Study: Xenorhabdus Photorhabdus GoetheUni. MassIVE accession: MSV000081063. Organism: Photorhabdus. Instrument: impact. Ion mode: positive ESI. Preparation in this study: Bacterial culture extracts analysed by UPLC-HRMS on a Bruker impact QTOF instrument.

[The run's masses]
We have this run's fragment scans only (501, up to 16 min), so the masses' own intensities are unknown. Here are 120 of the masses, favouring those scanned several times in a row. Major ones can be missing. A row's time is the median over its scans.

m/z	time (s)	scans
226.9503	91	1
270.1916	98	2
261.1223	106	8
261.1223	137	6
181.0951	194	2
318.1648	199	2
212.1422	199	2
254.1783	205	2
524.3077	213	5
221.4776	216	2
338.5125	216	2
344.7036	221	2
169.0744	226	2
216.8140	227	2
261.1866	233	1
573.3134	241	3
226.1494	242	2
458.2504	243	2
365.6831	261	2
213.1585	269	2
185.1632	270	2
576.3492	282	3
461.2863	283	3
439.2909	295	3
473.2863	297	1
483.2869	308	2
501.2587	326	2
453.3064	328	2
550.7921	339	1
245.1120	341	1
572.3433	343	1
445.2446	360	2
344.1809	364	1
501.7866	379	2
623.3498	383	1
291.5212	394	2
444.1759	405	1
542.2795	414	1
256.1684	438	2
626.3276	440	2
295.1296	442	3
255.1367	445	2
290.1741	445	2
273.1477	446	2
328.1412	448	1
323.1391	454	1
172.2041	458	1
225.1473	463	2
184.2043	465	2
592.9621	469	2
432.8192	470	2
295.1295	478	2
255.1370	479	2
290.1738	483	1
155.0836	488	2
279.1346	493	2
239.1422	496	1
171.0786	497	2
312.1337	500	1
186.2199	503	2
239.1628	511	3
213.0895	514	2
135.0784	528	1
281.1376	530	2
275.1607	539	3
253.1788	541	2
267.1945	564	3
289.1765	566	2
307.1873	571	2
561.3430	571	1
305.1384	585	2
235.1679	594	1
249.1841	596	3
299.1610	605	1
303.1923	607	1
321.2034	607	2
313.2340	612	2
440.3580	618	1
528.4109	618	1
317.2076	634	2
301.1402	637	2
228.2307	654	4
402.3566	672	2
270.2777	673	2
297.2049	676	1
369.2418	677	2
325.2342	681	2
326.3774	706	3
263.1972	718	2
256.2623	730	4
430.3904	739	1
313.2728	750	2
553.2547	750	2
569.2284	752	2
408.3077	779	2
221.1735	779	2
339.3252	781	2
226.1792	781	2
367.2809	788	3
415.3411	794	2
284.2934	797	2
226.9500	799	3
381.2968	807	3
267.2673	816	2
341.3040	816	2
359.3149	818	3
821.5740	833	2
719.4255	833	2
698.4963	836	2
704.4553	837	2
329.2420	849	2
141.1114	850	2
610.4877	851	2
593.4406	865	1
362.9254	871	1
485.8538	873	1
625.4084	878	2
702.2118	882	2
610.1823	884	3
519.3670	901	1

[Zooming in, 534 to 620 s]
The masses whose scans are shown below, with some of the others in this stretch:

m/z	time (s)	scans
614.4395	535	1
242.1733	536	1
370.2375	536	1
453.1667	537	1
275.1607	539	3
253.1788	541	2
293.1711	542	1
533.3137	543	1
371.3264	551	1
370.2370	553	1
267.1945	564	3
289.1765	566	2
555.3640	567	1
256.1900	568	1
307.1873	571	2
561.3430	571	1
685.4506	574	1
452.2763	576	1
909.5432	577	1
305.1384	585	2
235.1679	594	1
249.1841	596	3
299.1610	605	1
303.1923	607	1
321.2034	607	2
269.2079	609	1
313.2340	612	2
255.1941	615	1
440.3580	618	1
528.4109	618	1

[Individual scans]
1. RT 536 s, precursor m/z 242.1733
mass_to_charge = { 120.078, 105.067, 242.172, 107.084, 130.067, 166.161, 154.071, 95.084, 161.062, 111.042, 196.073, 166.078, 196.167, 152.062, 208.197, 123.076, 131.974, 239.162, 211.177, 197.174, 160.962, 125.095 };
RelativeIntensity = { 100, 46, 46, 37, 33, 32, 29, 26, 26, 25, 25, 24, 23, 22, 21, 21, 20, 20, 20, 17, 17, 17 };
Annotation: Tentative composition C13H24NO3+. Much of the strong signal is not assigned to this ion.

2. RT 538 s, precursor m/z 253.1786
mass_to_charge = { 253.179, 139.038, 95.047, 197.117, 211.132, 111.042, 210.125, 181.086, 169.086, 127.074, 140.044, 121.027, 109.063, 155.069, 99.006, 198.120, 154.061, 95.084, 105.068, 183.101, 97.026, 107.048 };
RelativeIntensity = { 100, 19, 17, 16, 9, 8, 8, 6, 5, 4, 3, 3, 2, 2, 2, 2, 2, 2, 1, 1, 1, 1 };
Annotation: Composition C15H25O3+; not identified further. Class: Pyrans.
Peak assignments: m/z 95.047 C6H7O+; m/z 95.084 C7H11+; m/z 97.026 C5H5O2+; m/z 99.006 C4H3O3+; m/z 105.068 C8H9+; m/z 107.048 C7H7O+; m/z 109.063 C7H9O+; m/z 111.042 C6H7O2+; m/z 121.027 C7H5O2+; m/z 127.074 C7H11O2+; m/z 139.038 C7H7O3+; m/z 155.069 C8H11O3+ (loss of C7H14); m/z 169.086 C9H13O3+ (loss of C6H12); m/z 181.086 C10H13O3+ (loss of C5H12); m/z 183.101 C10H15O3+ (loss of C5H10); m/z 197.117 C11H17O3+ (loss of C4H8); m/z 211.132 C12H19O3+ (loss of C3H6); m/z 253.179 C15H25O3+ (precursor)

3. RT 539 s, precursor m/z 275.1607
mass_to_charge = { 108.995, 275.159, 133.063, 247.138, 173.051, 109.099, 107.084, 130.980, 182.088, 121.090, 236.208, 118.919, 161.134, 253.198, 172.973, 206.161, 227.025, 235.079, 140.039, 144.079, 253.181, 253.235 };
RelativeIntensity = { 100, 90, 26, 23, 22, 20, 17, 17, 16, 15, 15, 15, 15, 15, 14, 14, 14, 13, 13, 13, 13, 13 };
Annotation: Composition C15H24NaO3+; not identified further. Another ion of the same compound would help confirm this. Much of the strong signal is not assigned to this ion.

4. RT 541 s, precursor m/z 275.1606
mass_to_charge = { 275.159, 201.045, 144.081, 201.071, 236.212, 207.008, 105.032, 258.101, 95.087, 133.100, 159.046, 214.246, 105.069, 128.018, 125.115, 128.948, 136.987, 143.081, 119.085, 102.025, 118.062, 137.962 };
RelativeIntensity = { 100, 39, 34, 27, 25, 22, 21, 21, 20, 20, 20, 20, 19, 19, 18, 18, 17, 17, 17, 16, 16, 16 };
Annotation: Composition C15H24NaO3+; not identified further. Another ion of the same compound would help confirm this. Much of the strong signal is not assigned to this ion.

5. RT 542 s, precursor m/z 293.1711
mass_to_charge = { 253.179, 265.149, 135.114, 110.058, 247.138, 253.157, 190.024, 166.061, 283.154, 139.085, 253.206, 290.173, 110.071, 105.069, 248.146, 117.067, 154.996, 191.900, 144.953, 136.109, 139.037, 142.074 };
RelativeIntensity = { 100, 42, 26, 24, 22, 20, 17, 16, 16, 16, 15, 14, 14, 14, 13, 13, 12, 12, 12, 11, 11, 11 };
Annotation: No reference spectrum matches. No formula scored well. Fragments with one fitting formula: 105.069 C8H9+.

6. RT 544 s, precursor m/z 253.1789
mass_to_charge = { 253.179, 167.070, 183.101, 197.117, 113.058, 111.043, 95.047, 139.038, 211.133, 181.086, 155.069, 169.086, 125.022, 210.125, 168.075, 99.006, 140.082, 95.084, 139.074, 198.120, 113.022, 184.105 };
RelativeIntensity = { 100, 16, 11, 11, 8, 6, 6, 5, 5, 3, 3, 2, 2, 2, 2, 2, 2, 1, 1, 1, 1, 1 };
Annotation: Composition C15H25O3+; not identified further. Class: Pyrans.
Peak assignments: m/z 95.047 C6H7O+; m/z 95.084 C7H11+; m/z 99.006 C4H3O3+; m/z 111.043 C6H7O2+; m/z 113.022 C5H5O3+; m/z 113.058 C6H9O2+; m/z 125.022 C6H5O3+; m/z 139.038 C7H7O3+; m/z 139.074 C8H11O2+; m/z 155.069 C8H11O3+ (loss of C7H14); m/z 167.070 C9H11O3+ (loss of C6H14); m/z 169.086 C9H13O3+ (loss of C6H12); m/z 181.086 C10H13O3+ (loss of C5H12); m/z 183.101 C10H15O3+ (loss of C5H10); m/z 197.117 C11H17O3+ (loss of C4H8); m/z 211.133 C12H19O3+ (loss of C3H6); m/z 253.179 C15H25O3+ (precursor)

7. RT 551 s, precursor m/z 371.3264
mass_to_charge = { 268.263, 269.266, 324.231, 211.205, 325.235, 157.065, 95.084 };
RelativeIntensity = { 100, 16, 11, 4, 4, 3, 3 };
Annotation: Tentative composition C21H43N2O3+.
Peak assignments: m/z 268.263 C17H34NO+

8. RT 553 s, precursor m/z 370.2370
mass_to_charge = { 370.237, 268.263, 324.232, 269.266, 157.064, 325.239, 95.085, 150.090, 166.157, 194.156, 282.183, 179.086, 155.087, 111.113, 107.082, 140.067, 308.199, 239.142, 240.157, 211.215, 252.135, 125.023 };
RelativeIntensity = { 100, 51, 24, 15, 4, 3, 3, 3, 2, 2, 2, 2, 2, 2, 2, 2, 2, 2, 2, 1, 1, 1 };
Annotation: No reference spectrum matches. Candidate ion formulas, none certain: C20H36NO3S+ 0.27. Neutral losses: CH2O2 to 324.232.

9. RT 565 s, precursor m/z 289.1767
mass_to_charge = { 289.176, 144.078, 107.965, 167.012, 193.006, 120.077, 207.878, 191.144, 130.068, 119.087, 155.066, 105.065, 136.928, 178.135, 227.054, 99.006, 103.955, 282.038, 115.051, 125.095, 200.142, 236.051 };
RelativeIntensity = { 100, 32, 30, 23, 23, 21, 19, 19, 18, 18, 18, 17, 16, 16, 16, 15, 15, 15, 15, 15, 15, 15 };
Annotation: Composition C16H26NaO3+; not identified further. Another ion of the same compound would help confirm this.

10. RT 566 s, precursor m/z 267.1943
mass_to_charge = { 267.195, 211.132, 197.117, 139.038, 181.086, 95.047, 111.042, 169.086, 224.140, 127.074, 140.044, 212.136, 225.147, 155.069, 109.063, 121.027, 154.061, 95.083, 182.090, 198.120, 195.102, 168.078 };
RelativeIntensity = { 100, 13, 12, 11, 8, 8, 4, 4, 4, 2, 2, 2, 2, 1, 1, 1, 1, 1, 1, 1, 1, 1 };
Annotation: Composition C16H27O3+; not identified further. Class: Pyrans.
Peak assignments: m/z 95.047 C6H7O+; m/z 95.083 C7H11+; m/z 109.063 C7H9O+; m/z 111.042 C6H7O2+; m/z 121.027 C7H5O2+; m/z 127.074 C7H11O2+; m/z 139.038 C7H7O3+; m/z 155.069 C8H11O3+; m/z 169.086 C9H13O3+ (loss of C7H14); m/z 181.086 C10H13O3+ (loss of C6H14); m/z 195.102 C11H15O3+ (loss of C5H12); m/z 197.117 C11H17O3+ (loss of C5H10); m/z 211.132 C12H19O3+ (loss of C4H8); m/z 225.147 C13H21O3+ (loss of C3H6); m/z 267.195 C16H27O3+ (precursor)

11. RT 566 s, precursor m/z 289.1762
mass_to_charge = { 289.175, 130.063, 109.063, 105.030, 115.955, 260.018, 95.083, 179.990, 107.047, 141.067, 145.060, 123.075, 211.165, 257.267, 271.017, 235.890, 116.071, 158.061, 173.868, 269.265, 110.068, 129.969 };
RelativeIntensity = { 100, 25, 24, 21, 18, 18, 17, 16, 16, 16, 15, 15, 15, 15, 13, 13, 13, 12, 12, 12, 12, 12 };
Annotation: Composition C16H26NaO3+; not identified further. Another ion of the same compound would help confirm this. Much of the strong signal is not assigned to this ion.

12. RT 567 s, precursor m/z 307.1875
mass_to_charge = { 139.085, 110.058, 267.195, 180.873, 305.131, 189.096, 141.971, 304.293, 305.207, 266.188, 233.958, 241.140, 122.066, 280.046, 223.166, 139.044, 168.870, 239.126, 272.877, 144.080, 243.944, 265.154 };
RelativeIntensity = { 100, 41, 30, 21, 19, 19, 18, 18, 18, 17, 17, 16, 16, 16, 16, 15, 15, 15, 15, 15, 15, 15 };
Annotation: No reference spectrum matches. No formula scored well. Neutral losses: C5H8 to 239.126.

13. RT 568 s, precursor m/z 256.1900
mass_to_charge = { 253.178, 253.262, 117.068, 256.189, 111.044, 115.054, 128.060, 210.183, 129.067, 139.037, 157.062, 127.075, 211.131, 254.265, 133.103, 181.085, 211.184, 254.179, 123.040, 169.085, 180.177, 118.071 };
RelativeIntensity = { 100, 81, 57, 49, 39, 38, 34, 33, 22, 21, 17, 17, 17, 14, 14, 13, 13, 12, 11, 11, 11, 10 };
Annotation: Tentative composition C14H26NO3+.

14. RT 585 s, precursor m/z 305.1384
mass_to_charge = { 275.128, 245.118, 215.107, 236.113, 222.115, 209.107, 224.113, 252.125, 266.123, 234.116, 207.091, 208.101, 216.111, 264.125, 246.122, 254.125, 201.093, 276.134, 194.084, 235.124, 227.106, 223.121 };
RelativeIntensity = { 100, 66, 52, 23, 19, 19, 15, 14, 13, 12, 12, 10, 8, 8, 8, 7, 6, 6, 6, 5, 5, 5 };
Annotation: Likely calcium adduct ion: CaC12H24N3O2Na+.

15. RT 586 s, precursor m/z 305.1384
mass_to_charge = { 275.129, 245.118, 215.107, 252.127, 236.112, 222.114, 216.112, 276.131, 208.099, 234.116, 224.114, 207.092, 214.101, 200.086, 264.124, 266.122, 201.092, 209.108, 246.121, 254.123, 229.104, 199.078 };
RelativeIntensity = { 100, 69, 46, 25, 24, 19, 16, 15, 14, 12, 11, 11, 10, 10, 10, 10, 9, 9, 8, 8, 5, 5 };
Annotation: Likely calcium adduct ion: CaC12H24N3O2Na+.

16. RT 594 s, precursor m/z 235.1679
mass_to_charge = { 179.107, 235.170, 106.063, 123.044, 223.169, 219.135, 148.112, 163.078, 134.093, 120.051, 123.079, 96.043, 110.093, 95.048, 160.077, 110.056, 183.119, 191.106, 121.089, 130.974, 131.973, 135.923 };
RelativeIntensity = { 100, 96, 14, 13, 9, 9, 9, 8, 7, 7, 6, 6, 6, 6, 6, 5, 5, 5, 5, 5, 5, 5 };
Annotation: C15H23O2+; most likely C15H22O2 as [M+H]+. No structure assigned.

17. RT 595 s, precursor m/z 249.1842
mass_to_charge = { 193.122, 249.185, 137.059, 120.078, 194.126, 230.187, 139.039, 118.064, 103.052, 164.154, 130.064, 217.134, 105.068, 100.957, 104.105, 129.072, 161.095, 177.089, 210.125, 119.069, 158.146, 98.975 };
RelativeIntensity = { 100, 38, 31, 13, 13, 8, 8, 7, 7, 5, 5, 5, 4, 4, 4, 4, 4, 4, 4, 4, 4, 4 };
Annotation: C16H25O2+; most likely C16H24O2 as [M+H]+. No structure assigned.
Peak assignments: m/z 103.052 C8H7+; m/z 105.068 C8H9+; m/z 137.059 C8H9O2+; m/z 193.122 C12H17O2+ (loss of C4H8); m/z 249.185 C16H25O2+ (precursor)

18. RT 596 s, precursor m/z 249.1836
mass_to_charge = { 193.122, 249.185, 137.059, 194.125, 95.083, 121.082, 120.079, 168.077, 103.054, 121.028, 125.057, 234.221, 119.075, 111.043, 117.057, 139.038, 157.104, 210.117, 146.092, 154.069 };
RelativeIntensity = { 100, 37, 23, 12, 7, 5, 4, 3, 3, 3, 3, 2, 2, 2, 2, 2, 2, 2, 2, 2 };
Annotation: Likely 3',5'-Bis(tert-butyl)-4'-hydroxyacetophenone, CC(=O)c1cc(C(C)(C)C)c(O)c(C(C)(C)C)c1 (C16H24O2, [M+H]+).
Chance of each structure for C16H24O2 [M+H]+: 3',5'-Bis(tert-butyl)-4'-hydroxyacetophenone, CC(=O)c1cc(C(C)(C)C)c(O)c(C(C)(C)C)c1: 82%; 1-(3,5-dibutyl-4-hydroxyphenyl)ethanone, CCCCc1cc(C(C)=O)cc(CCCC)c1O: 4%; other: 14%
Peak assignments: m/z 95.083 C7H11+; m/z 137.059 C8H9O2+; m/z 193.122 C12H17O2+ (*c1cc(C(C)=O)cc(C(C)(C)C)c1O); m/z 249.185 C16H25O2+ (precursor)

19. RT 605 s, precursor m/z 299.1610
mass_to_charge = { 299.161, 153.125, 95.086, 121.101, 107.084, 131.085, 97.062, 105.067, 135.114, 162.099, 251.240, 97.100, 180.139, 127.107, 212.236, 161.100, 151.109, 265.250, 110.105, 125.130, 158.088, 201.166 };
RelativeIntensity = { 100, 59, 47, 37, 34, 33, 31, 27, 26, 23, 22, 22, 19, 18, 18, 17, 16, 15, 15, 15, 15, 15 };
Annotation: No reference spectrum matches. Candidate ion formulas, none certain: C19H23O3+ 0.37. Fragments with one fitting formula: 125.130 C9H17+, 121.101 C9H13+, 97.100 C7H13+, 95.086 C7H11+.

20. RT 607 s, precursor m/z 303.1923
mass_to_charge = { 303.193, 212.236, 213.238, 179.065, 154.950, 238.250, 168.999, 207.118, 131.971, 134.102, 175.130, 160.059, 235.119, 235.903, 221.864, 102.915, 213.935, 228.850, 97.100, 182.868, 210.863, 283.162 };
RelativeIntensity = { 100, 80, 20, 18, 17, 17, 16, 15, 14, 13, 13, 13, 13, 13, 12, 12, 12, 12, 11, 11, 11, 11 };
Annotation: Composition C17H28NaO3+; not identified further. Another ion of the same compound would help confirm this. Much of the strong signal is not assigned to this ion.

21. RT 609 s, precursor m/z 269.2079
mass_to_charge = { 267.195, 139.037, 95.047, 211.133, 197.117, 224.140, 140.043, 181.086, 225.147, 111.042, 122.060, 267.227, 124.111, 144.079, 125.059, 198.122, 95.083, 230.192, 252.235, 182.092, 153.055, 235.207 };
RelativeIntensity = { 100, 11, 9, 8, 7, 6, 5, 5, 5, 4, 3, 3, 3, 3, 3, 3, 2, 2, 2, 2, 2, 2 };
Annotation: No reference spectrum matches. Candidate ion formulas, none certain: C16H29O3+ 0.38.

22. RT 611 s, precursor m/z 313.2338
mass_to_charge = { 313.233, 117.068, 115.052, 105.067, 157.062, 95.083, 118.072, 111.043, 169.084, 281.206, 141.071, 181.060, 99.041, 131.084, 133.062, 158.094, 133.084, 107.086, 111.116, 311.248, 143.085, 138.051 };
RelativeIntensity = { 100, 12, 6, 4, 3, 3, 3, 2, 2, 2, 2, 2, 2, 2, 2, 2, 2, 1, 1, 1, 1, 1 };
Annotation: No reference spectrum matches. Candidate ion formulas, none certain: C18H33O4+ 0.27. Neutral losses: CH4O to 281.206. Fragments with one fitting formula: 111.116 C8H15+, 107.086 C8H11+.

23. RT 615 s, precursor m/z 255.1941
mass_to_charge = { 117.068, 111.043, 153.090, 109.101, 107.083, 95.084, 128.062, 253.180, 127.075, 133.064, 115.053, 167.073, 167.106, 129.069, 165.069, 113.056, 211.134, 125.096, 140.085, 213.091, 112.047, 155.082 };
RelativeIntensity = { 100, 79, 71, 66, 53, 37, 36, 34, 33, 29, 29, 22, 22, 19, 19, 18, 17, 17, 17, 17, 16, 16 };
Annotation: Tentative composition C15H27O3+.
Peak assignments: m/z 95.084 C7H11+; m/z 107.083 C8H11+; m/z 109.101 C8H13+; m/z 111.043 C6H7O2+; m/z 115.053 C9H7+; m/z 117.068 C9H9+; m/z 125.096 C8H13O+; m/z 127.075 C7H11O2+; m/z 129.069 C10H9+; m/z 133.064 C9H9O+; m/z 153.090 C9H13O2+; m/z 167.106 C10H15O2+ (loss of C5H12O)

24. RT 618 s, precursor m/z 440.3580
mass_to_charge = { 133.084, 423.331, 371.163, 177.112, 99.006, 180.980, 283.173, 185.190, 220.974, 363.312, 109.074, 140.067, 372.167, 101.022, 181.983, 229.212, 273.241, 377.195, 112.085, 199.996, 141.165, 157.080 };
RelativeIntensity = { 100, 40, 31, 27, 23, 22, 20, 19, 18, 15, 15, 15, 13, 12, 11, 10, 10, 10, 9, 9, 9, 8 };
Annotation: C22H50NO7+; most likely C22H46O7 as [M+NH4]+. No structure assigned. Class: Organooxygen compounds. A better scan would help confirm this.
Chance of each structure for C22H46O7 [M+NH4]+: CCCCCCCCCCOCCOCCOCCOCCOCCOCCO: 21%; other: 79%
Peak assignments: m/z 99.006 C4H3O3+; m/z 101.022 C4H5O3+; m/z 133.084 C6H13O3+; m/z 177.112 C8H17O4+; m/z 185.190 C12H25O+; m/z 229.212 C14H29O2+; m/z 283.173 C12H27O7+; m/z 423.331 C22H47O7+ (loss of NH3)

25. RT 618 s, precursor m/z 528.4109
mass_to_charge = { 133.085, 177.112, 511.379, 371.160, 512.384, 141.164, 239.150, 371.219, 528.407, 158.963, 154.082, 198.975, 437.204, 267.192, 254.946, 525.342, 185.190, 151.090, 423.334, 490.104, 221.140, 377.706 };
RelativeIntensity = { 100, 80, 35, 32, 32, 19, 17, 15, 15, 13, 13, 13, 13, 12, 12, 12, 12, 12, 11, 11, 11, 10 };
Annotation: [M+NH4]+ of C26H54O9; a weak lead is CCCCCCCCCCOCCOCCOCCOCCOCCOCCOCCOCCO or something close to it.
Peak assignments: m/z 133.085 C6H13O3+; m/z 141.164 C10H21+; m/z 177.112 C8H17O4+; m/z 185.190 C12H25O+; m/z 267.192 C16H27O3+; m/z 511.379 C26H55O9+ (loss of NH3); m/z 528.407 C26H58NO9+ (precursor)

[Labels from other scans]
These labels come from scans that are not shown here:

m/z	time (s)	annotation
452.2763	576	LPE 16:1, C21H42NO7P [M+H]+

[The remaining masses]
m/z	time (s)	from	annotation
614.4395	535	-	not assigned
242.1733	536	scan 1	tentatively C13H24NO3+ (the spectrum may be mixed)
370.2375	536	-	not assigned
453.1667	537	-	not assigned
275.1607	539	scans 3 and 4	probably C15H24NaO3+ (the spectrum may be mixed)
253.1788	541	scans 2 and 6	C15H25O3+
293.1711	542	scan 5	not assigned
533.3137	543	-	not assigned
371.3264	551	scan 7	tentatively C21H43N2O3+
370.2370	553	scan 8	not assigned
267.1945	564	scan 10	C16H27O3+
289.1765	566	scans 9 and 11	probably C16H26NaO3+
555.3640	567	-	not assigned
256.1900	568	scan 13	tentatively C14H26NO3+
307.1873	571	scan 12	not assigned
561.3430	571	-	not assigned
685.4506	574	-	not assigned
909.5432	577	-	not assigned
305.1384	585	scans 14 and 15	probably a calcium adduct ion
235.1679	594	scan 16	probably C15H22O2 [M+H]+
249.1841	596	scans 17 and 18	likely 3',5'-Bis(tert-butyl)-4'-hydroxyacetophenone, C16H24O2 [M+H]+, usually a lab contaminant
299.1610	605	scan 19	not assigned
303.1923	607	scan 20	probably C17H28NaO3+ (the spectrum may be mixed)
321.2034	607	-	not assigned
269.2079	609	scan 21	not assigned
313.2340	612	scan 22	not assigned
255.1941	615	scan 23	tentatively C15H27O3+
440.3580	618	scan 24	probably C22H46O7 [M+NH4]+
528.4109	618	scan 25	tentatively CCCCCCCCCCOCCOCCOCCOCCOCCOCCOCCOCCO or an isomer, C26H54O9 [M+NH4]+, usually a lab contaminant